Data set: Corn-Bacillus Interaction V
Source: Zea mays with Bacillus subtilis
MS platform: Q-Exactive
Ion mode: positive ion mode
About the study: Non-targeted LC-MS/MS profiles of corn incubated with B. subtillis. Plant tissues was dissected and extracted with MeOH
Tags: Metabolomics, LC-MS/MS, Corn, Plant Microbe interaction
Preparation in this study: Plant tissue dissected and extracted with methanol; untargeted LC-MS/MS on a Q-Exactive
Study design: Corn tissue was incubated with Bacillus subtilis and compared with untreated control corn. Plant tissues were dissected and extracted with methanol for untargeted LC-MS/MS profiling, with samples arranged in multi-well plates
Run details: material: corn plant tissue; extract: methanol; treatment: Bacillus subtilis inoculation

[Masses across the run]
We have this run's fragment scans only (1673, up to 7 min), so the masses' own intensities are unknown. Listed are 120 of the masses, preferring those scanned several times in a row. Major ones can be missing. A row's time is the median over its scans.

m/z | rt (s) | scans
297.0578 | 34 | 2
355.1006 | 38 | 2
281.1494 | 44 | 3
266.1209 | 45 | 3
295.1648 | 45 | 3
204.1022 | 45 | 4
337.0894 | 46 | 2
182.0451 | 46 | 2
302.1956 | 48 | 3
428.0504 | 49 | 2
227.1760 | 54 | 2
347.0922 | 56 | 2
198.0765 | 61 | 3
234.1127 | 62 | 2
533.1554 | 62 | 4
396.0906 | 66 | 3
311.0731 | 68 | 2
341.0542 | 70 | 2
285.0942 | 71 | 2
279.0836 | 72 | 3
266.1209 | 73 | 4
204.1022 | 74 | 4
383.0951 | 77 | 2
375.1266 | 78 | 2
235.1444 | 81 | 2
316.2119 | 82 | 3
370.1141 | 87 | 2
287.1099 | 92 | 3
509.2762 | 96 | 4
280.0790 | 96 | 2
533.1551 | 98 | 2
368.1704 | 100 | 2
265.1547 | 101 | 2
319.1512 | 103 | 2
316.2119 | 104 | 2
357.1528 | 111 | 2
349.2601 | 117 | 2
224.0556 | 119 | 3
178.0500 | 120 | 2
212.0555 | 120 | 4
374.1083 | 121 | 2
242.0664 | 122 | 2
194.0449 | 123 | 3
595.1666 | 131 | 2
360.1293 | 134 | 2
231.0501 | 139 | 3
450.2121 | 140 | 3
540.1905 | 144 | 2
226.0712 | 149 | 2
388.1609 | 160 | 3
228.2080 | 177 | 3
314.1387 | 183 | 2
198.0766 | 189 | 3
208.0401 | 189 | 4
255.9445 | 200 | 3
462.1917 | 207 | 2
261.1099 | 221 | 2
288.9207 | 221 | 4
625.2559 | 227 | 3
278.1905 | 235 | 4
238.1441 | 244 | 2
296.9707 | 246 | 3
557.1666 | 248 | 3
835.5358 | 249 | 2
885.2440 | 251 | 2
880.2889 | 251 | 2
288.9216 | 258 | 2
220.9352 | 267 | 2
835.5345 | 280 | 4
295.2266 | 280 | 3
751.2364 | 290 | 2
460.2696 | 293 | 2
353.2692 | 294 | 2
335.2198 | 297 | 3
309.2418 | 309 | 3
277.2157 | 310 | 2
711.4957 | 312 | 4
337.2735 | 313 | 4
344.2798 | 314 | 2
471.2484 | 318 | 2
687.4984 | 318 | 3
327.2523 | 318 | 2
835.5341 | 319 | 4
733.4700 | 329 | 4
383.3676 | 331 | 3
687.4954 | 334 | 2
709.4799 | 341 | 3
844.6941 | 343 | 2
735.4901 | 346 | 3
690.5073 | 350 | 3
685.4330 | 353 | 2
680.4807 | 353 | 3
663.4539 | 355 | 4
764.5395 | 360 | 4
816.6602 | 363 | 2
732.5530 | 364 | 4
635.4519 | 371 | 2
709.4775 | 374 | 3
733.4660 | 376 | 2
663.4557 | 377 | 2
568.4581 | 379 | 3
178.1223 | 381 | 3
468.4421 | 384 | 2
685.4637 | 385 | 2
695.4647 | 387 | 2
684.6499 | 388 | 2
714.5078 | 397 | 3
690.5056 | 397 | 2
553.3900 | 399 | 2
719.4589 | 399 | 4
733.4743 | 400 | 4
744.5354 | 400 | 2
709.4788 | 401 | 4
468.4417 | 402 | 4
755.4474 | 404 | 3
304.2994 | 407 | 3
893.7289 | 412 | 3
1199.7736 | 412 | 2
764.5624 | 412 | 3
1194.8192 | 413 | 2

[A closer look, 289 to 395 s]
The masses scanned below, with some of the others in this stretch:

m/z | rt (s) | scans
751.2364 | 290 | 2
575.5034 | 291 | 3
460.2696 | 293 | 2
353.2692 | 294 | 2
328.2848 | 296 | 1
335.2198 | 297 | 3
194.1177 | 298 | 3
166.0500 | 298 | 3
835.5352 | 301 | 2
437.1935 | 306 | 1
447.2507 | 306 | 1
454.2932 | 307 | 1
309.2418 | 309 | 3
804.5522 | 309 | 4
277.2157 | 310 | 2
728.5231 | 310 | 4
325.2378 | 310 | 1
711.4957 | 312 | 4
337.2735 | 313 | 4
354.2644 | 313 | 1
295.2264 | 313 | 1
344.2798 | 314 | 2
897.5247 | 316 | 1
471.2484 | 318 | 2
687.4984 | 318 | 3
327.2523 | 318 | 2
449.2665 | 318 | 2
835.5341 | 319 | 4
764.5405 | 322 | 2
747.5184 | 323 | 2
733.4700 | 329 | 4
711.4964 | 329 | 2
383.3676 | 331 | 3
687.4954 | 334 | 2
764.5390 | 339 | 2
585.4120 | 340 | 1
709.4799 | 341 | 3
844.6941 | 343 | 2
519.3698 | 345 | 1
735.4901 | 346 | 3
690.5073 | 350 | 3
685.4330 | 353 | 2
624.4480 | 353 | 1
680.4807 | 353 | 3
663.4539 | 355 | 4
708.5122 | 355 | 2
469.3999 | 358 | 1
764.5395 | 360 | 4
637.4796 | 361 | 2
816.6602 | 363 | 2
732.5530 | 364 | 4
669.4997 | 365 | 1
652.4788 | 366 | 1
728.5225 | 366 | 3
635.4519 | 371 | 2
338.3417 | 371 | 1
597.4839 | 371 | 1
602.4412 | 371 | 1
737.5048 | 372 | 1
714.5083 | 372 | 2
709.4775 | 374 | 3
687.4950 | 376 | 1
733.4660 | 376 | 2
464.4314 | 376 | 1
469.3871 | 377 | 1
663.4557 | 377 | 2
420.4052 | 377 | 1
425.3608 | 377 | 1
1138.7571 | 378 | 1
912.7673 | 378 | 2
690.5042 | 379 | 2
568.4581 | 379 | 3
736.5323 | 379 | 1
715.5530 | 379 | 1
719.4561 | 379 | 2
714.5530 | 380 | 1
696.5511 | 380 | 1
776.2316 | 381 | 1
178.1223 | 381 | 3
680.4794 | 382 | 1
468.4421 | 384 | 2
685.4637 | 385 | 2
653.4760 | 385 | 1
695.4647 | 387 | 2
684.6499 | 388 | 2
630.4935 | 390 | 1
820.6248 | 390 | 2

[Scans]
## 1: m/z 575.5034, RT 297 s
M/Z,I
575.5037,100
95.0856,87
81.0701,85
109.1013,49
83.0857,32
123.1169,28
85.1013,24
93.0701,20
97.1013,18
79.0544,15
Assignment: Ion formula probably C37H67O4+.
Annotated peaks:
575.5037 = C37H67O4+ (precursor)
123.1169 = C9H15+
109.1013 = C8H13+
97.1013 = C7H13+
95.0856 = C7H11+
93.0701 = C7H9+
85.1013 = C6H13+
83.0857 = C6H11+
81.0701 = C6H9+
79.0544 = C6H7+

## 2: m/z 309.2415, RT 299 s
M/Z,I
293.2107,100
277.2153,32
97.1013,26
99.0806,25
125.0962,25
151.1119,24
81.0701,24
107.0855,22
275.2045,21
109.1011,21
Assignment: Ion formula probably C19H33O3+.
Annotated peaks:
293.2107 = C18H29O3+ (loss of CH4)
277.2153 = C18H29O2+ (loss of CH4O)
151.1119 = C10H15O+ (loss of C9H18O2)
125.0962 = C8H13O+ (loss of C11H20O2)
109.1011 = C8H13+
107.0855 = C8H11+
99.0806 = C6H11O+
97.1013 = C7H13+
81.0701 = C6H9+

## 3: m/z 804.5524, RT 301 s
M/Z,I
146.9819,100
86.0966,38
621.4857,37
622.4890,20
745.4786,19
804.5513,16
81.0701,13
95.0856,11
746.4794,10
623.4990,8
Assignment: Tentatively the lipid PC 36:4 (C44H80NO8P, [M+Na]+).
Annotated peaks:
804.5513 = C44H80NNaO8P+ (precursor)
745.4786 = C41H71NaO8P+ (loss of C3H9N)
146.9819 = C2H5NaO4P+
95.0856 = C7H11+
86.0966 = C5H12N+
81.0701 = C6H9+

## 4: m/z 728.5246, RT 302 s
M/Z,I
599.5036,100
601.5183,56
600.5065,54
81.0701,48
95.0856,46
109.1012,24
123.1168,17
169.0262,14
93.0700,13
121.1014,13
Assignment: Ion formula probably C40H75NO8P+.
Ranked candidates for C40H71O8P [M+NH4]+:
CCCCCC=CCC=CCCCCCCCC(=O)OCC(COP(=O)(O)OC)OC(=O)CCCCCCCC=CCC=CCCCCC 0.13
not listed 0.87
Annotated peaks:
601.5183 = C39H69O4+ (loss of CH6NO4P)
599.5036 = C39H67O4+
169.0262 = C4H10O5P+
123.1168 = C9H15+
121.1014 = C9H13+
109.1012 = C8H13+
95.0856 = C7H11+
93.0700 = C7H9+
81.0701 = C6H9+

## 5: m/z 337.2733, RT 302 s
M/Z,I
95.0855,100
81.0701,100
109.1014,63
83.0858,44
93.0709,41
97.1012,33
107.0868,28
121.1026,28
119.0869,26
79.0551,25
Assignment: By mass alone: 109.1014 C8H13+, 97.1012 C7H13+, 95.0855 C7H11+, 83.0858 C6H11+, 81.0701 C6H9+. Candidate ion formulas, none certain: C21H37O3+ 0.34.

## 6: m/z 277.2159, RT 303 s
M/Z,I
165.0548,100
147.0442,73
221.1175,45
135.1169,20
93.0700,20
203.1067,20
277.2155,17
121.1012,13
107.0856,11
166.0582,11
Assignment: The ion is C18H29O2+. Much of the strong signal is not assigned to this ion.

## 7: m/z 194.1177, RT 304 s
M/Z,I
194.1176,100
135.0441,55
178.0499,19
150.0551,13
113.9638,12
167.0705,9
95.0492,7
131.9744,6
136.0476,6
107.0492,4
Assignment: Likely formula C11H15NO2 ([M+H]+, ion C11H16NO2+).
Annotated peaks:
194.1176 = C11H16NO2+ (precursor)
150.0551 = C8H8NO2+ (loss of C3H8)
135.0441 = C8H7O2+ (loss of C3H9N)
107.0492 = C7H7O+ (loss of C4H9NO)
95.0492 = C6H7O+ (loss of C5H9NO)

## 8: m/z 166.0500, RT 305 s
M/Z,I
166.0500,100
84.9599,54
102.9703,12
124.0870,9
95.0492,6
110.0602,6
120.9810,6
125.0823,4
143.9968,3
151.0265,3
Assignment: The ion is C8H8NO3+. This scan alone may not settle the call.

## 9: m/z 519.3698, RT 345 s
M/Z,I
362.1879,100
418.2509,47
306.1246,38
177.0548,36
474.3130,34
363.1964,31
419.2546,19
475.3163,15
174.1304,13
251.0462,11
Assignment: Neutral losses: C2H7N to 474.3130.

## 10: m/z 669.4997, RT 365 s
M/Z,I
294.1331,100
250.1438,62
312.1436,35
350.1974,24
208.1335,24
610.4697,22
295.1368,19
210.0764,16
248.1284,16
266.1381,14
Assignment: Unassigned.

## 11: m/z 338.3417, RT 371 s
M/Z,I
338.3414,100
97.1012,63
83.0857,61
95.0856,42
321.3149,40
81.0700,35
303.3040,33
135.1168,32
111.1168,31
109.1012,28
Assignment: Likely formula C22H43NO ([M+H]+, ion C22H44NO+). Class: Fatty Acyls.
Annotated peaks:
338.3414 = C22H44NO+ (precursor)
321.3149 = C22H41O+ (loss of NH3)
303.3040 = C22H39+ (loss of H2O + NH3)
135.1168 = C10H15+
111.1168 = C8H15+
109.1012 = C8H13+
97.1012 = C7H13+
95.0856 = C7H11+
83.0857 = C6H11+
81.0700 = C6H9+

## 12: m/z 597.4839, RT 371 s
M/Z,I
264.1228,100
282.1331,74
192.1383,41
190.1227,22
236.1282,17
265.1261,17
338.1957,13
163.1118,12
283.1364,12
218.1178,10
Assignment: By mass alone: 163.1118 C11H15O+.

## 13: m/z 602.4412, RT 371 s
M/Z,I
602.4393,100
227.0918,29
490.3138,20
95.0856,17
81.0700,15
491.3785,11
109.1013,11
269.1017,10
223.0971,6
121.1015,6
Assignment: By mass alone: 121.1015 C9H13+, 109.1013 C8H13+, 95.0856 C7H11+, 81.0700 C6H9+.

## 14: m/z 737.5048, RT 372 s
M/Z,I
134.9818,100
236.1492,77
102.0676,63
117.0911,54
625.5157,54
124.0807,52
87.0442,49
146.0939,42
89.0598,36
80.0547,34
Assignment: By mass alone: 117.0911 C6H13O2+, 89.0598 C4H9O2+, 87.0442 C4H7O2+.

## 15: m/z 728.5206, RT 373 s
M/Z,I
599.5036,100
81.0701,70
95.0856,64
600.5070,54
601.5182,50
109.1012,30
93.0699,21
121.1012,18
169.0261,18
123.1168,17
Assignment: [M+NH4]+ of C40H71O8P; probably CCCCCC=CCC=CCCCCCCCC(=O)OCC(COP(=O)(O)OC)OC(=O)CCCCCCCC=CCC=CCCCCC or a near isomer.
Annotated peaks:
601.5182 = C39H69O4+ (loss of CH6NO4P)
599.5036 = C39H67O4+
169.0261 = C4H10O5P+
123.1168 = C9H15+
121.1012 = C9H13+
109.1012 = C8H13+
95.0856 = C7H11+
93.0699 = C7H9+
81.0701 = C6H9+

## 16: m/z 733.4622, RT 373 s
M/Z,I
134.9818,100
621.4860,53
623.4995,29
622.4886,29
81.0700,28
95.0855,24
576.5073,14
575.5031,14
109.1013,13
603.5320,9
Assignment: By mass alone: 109.1013 C8H13+, 95.0855 C7H11+, 81.0700 C6H9+.

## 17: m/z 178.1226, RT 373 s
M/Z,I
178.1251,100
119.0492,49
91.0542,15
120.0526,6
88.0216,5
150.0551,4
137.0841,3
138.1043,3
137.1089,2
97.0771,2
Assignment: Neutral losses: C3H9N to 119.0492. Candidate ion formulas, none certain: C11H16NO+ 0.69. If right, neutral C11H15NO, [M+H]+. If C11H16NO+: fragments: 119.0492 C8H7O+, 91.0542 C7H7+.

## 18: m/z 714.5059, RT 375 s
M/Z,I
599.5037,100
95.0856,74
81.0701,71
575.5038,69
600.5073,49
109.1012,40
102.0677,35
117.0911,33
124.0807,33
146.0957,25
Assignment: Ion formula probably C39H73NO8P+.
Annotated peaks:
575.5038 = C37H67O4+ (loss of C2H6NO4P)
117.0911 = C6H13O2+
109.1012 = C8H13+
95.0856 = C7H11+
81.0701 = C6H9+

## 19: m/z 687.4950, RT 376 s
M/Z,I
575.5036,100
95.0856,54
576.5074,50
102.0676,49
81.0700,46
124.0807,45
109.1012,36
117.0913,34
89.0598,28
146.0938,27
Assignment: Likely formula C38H71O8P ([M+H]+, ion C38H72O8P+). This scan alone may not settle the call.
Ranked candidates for C38H71O8P [M+H]+:
CCCCCC=CCC=CCCCCCCCC(=O)OC(COC(=O)CCCCCCCCCCCCCCC)COP(=O)(O)OC 0.15
CCCCCCCC=CCCCCCCCC(=O)OCC(COP(=O)(O)OC)OC(=O)CCCCCCCC=CCCCCCCC 0.03
not listed 0.82
Annotated peaks:
575.5036 = C37H67O4+ (loss of CH5O4P)
117.0913 = C6H13O2+
109.1012 = C8H13+
95.0856 = C7H11+
81.0700 = C6H9+

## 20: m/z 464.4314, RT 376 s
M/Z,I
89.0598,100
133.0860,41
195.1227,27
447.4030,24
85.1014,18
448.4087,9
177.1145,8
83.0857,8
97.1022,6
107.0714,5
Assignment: Tentatively 2-[2-[2-(2-octadecoxyethoxy)ethoxy]ethoxy]ethanol, CCCCCCCCCCCCCCCCCCOCCOCCOCCOCCO or a related isomer (C26H54O5, [M+NH4]+). Class: Organooxygen compounds.
Annotated peaks:
447.4030 = C26H55O5+ (loss of NH3)
195.1227 = C8H19O5+
97.1022 = C7H13+
85.1014 = C6H13+
83.0857 = C6H11+

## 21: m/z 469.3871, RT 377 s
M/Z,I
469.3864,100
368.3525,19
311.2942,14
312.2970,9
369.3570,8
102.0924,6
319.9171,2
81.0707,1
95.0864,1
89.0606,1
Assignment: Appears at about the same time as scan 20, and the two masses fit one molecule, C26H54O5, as [M+NH4]+ there and [M+Na]+ here. That would make the ion C26H54NaO5+.

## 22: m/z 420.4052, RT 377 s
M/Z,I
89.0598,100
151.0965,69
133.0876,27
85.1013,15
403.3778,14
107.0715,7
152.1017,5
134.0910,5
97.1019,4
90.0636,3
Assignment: Tentatively 2-[2-(2-octadecoxyethoxy)ethoxy]ethanol, CCCCCCCCCCCCCCCCCCOCCOCCOCCO or a related isomer (C24H50O4, [M+NH4]+). Class: Organooxygen compounds.
Annotated peaks:
403.3778 = C24H51O4+ (loss of NH3)
151.0965 = C6H15O4+
97.1019 = C7H13+
85.1013 = C6H13+

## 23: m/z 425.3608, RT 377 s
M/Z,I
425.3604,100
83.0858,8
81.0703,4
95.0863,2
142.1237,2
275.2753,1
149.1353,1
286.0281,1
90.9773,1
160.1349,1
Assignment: Comes out with scan 22, and the two masses fit one molecule, C24H50O4, as [M+NH4]+ there and [M+Na]+ here. From this scan alone: By mass alone: 95.0863 C7H11+, 83.0858 C6H11+, 81.0703 C6H9+.

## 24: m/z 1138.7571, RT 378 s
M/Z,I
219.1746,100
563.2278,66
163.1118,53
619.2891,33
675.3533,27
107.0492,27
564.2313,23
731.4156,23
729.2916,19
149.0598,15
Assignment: Ion formula probably C69H104NO12+.
Ranked candidates for C69H100O12 [M+NH4]+:
CC(C)(C)c1cc(CCC(=O)OC(OC(=O)CCc2cc(C(C)(C)C)c(O)c(C(C)(C)C)c2)(OC(=O)CCc2cc(C(C)(C)C)c(O)c(C(C)(C)C)c2)OC(=O)CCc2cc(C(C)(C)C)c(O)c(C(C)(C)C)c2)cc(C(C)(C)C)c1O 0.11
CC(C)(C)c1cc(CCC(=O)OCC(COC(=O)CCc2cc(C(C)(C)C)c(O)c(C(C)(C)C)c2)(COC(=O)CCc2cc(C(C)(C)C)c(O)c(C(C)(C)C)c2)COC(=O)CCc2cc(C(C)(C)C)c(O)c(C(C)(C)C)c2)ccc1O 0.09
not listed 0.80
Annotated peaks:
731.4156 = C44H59O9+
729.2916 = C41H45O12+
675.3533 = C40H51O9+
219.1746 = C15H23O+
163.1118 = C11H15O+
149.0598 = C9H9O2+
107.0492 = C7H7O+

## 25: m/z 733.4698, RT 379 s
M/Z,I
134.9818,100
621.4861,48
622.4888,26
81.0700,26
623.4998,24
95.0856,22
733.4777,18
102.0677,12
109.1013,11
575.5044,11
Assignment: By mass alone: 109.1013 C8H13+, 95.0856 C7H11+, 81.0700 C6H9+.

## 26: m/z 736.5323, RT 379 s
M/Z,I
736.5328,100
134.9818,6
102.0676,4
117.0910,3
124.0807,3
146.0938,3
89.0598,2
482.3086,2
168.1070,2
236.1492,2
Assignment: Ion formula probably C40H75NNaO9+. Class: Sphingolipids. This scan alone may not settle the call.
Annotated peaks:
736.5328 = C40H75NNaO9+ (precursor)
482.3086 = C24H45NNaO7+
236.1492 = C10H22NO5+
146.0938 = C8H13NNa+
117.0910 = C6H13O2+

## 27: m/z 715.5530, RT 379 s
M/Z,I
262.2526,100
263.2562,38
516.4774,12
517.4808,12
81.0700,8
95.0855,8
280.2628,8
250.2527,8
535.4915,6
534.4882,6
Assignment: By mass alone: 95.0855 C7H11+, 81.0700 C6H9+.

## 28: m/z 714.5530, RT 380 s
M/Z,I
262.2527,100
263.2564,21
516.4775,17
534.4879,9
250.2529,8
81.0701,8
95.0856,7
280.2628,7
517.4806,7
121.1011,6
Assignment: Tentatively the lipid HexCer 34:2;O3 (C40H75NO9, [M+H]+).
Annotated peaks:
534.4879 = C34H64NO3+ (loss of C6H12O6)
516.4775 = C34H62NO2+ (loss of C6H14O7)
280.2628 = C18H34NO+
262.2527 = C18H32N+
250.2529 = C17H32N+
121.1011 = C9H13+
95.0856 = C7H11+
81.0701 = C6H9+

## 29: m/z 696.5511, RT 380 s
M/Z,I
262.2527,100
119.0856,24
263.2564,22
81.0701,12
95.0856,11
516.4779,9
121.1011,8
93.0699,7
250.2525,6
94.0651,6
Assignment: By mass alone: 121.1011 C9H13+, 119.0856 C9H11+, 95.0856 C7H11+, 94.0651 C6H8N+, 93.0699 C7H9+, 81.0701 C6H9+.

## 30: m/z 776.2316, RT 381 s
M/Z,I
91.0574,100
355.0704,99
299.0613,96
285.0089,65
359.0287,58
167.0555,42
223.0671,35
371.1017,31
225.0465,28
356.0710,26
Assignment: Likely siloxane background ion.

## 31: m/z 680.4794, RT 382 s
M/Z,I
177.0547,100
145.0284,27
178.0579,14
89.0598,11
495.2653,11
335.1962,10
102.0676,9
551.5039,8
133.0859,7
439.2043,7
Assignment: Ion formula probably C42H67NO4P+. Another ion of the same compound would help confirm this.

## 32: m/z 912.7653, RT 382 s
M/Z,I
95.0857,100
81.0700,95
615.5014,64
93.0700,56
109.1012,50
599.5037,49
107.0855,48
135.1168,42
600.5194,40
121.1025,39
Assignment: The ion is C57H102NO7+. This scan alone may not settle the call.
Annotated peaks:
615.5014 = C39H67O5+
600.5194 = C35H70NO6+
599.5037 = C39H67O4+
135.1168 = C10H15+
109.1012 = C8H13+
107.0855 = C8H11+
95.0857 = C7H11+
93.0700 = C7H9+
81.0700 = C6H9+

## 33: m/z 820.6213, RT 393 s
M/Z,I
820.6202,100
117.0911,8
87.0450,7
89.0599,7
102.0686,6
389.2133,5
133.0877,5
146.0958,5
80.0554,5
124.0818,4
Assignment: Ion formula probably C48H87NO7P+. This scan alone may not settle the call.
Annotated peaks:
820.6202 = C48H87NO7P+ (precursor)
146.0958 = C10H12N+
117.0911 = C6H13O2+
87.0450 = C4H7O2+

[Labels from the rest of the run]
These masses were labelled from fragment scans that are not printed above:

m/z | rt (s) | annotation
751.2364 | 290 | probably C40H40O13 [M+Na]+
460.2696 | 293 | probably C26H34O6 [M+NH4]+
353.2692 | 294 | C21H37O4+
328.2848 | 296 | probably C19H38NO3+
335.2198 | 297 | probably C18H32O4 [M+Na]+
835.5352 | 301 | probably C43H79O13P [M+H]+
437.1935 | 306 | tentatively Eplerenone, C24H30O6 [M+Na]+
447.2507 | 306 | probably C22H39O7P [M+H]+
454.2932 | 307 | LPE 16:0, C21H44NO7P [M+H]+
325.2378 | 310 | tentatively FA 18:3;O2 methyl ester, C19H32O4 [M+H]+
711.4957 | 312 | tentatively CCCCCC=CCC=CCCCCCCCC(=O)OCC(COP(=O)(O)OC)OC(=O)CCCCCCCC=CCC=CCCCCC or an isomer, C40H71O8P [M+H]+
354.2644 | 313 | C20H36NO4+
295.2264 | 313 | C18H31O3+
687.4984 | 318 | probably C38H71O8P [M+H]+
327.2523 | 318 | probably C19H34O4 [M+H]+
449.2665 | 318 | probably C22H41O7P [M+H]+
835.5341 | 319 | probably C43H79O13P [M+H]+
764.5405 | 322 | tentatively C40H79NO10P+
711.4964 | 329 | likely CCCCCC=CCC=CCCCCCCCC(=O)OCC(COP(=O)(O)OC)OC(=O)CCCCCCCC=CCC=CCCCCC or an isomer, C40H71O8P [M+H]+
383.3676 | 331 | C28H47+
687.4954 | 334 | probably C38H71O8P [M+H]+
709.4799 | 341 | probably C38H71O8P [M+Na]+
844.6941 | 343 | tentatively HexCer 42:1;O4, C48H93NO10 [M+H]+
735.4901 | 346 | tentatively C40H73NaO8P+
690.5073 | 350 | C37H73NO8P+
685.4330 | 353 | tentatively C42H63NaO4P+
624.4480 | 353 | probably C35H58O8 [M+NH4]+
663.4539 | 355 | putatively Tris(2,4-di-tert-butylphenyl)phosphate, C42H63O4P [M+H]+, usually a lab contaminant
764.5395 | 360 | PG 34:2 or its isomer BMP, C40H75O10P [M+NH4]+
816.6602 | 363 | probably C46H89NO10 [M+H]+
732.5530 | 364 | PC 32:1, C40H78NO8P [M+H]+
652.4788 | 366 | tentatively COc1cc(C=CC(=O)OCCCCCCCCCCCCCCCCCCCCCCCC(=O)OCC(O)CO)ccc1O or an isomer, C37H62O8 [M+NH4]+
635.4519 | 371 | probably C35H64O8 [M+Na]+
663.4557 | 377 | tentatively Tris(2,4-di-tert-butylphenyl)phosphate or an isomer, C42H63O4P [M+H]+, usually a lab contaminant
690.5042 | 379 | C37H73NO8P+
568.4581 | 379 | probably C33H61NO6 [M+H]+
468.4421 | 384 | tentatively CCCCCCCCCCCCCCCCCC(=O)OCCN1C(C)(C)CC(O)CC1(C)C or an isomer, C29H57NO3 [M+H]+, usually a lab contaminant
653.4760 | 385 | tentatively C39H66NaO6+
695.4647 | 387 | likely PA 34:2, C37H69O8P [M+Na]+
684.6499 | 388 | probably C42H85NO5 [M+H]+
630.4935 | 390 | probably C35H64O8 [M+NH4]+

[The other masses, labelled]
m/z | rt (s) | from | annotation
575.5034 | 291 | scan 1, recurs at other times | tentatively C37H67O4+ (perhaps background, or a peak's tail)
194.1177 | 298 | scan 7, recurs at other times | probably C11H15NO2 [M+H]+ (perhaps background, or a peak's tail)
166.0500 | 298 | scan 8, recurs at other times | probably C8H8NO3+ (perhaps background, or a peak's tail)
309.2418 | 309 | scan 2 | tentatively C19H33O3+
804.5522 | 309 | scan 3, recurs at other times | tentatively PC 36:4, C44H80NO8P [M+Na]+ (perhaps background, or a peak's tail)
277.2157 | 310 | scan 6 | probably C18H29O2+ (the spectrum may be mixed)
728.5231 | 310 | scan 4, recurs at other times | tentatively C40H75NO8P+ (perhaps background, or a peak's tail)
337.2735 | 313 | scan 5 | unassigned
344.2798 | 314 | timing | probably [M+NH4]+ of the molecule that gives 327.2523 (C19H34O4)
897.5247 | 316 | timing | probably [2M+H]+ of the molecule that gives 449.2665 (C22H41O7P)
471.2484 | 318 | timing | probably [M+Na]+ of the molecule that gives 449.2665 (C22H41O7P)
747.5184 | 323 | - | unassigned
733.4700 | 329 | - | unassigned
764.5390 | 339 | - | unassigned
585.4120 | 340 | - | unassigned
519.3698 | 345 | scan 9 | unassigned
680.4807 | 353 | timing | probably [M+NH4]+ of the molecule that gives 663.4539 (putatively Tris(2,4-di-tert-butylphenyl)phosphate), usually a lab contaminant
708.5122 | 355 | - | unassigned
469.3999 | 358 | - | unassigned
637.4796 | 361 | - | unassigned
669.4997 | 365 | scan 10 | unassigned
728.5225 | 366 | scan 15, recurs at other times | likely CCCCCC=CCC=CCCCCCCCC(=O)OCC(COP(=O)(O)OC)OC(=O)CCCCCCCC=CCC=CCCCCC or an isomer, C40H71O8P [M+NH4]+ (perhaps background, or a peak's tail)
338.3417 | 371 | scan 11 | probably C22H43NO [M+H]+
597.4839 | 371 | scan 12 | unassigned
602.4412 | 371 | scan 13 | unassigned
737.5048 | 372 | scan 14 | unassigned
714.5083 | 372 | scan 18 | tentatively C39H73NO8P+
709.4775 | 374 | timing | probably [M+Na]+ of the molecule that gives 687.4950 (C38H71O8P)
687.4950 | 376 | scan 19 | probably C38H71O8P [M+H]+
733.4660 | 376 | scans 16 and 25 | unassigned
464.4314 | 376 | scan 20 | tentatively 2-[2-[2-(2-octadecoxyethoxy)ethoxy]ethoxy]ethanol or an isomer, C26H54O5 [M+NH4]+, usually a lab contaminant
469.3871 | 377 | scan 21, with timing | probably [M+Na]+ of the molecule that gives 464.4314 (C26H54O5), usually a lab contaminant
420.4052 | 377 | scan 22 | tentatively 2-[2-(2-octadecoxyethoxy)ethoxy]ethanol or an isomer, C24H50O4 [M+NH4]+, usually a lab contaminant
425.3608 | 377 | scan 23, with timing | probably [M+Na]+ of the molecule that gives 420.4052 (tentatively 2-[2-(2-octadecoxyethoxy)ethoxy]ethanol or an isomer), usually a lab contaminant
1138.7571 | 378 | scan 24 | tentatively C69H104NO12+
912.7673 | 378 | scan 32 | probably C57H102NO7+
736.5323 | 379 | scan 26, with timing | probably [M+Na]+ of the molecule that gives 714.5530 (tentatively HexCer 34:2;O3)
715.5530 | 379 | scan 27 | unassigned
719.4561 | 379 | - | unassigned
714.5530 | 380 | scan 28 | tentatively HexCer 34:2;O3, C40H75NO9 [M+H]+
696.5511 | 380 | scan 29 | unassigned
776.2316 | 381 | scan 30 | probably a siloxane background ion
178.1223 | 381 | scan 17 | unassigned
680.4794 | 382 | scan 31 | tentatively C42H67NO4P+
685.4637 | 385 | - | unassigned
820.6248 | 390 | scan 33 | tentatively C48H87NO7P+

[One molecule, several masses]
- At 318 s, 2 masses probably come from one molecule, C19H34O4: 327.2523 [M+H]+ and 344.2798 [M+NH4]+.
- At 318 s, 3 masses probably come from one molecule, C22H41O7P: 449.2665 [M+H]+, 471.2484 [M+Na]+ and 897.5247 [2M+H]+.
- At 355 s, 2 masses probably come from one molecule, putatively Tris(2,4-di-tert-butylphenyl)phosphate (C42H63O4P), usually a lab contaminant: 663.4539 [M+H]+ and 680.4807 [M+NH4]+.
- At 376 s, 2 masses probably come from one molecule, C38H71O8P: 687.4950 [M+H]+ and 709.4775 [M+Na]+.
- At 376 s, 2 masses probably come from one molecule, tentatively 2-[2-[2-(2-octadecoxyethoxy)ethoxy]ethoxy]ethanol or an isomer (C26H54O5), usually a lab contaminant: 464.4314 [M+NH4]+ and 469.3871 [M+Na]+.
- At 377 s, 2 masses probably come from one molecule, tentatively 2-[2-(2-octadecoxyethoxy)ethoxy]ethanol or an isomer (C24H50O4), usually a lab contaminant: 420.4052 [M+NH4]+ and 425.3608 [M+Na]+.
- At 380 s, 2 masses probably come from one molecule, tentatively HexCer 34:2;O3 (C40H75NO9): 714.5530 [M+H]+ and 736.5323 [M+Na]+.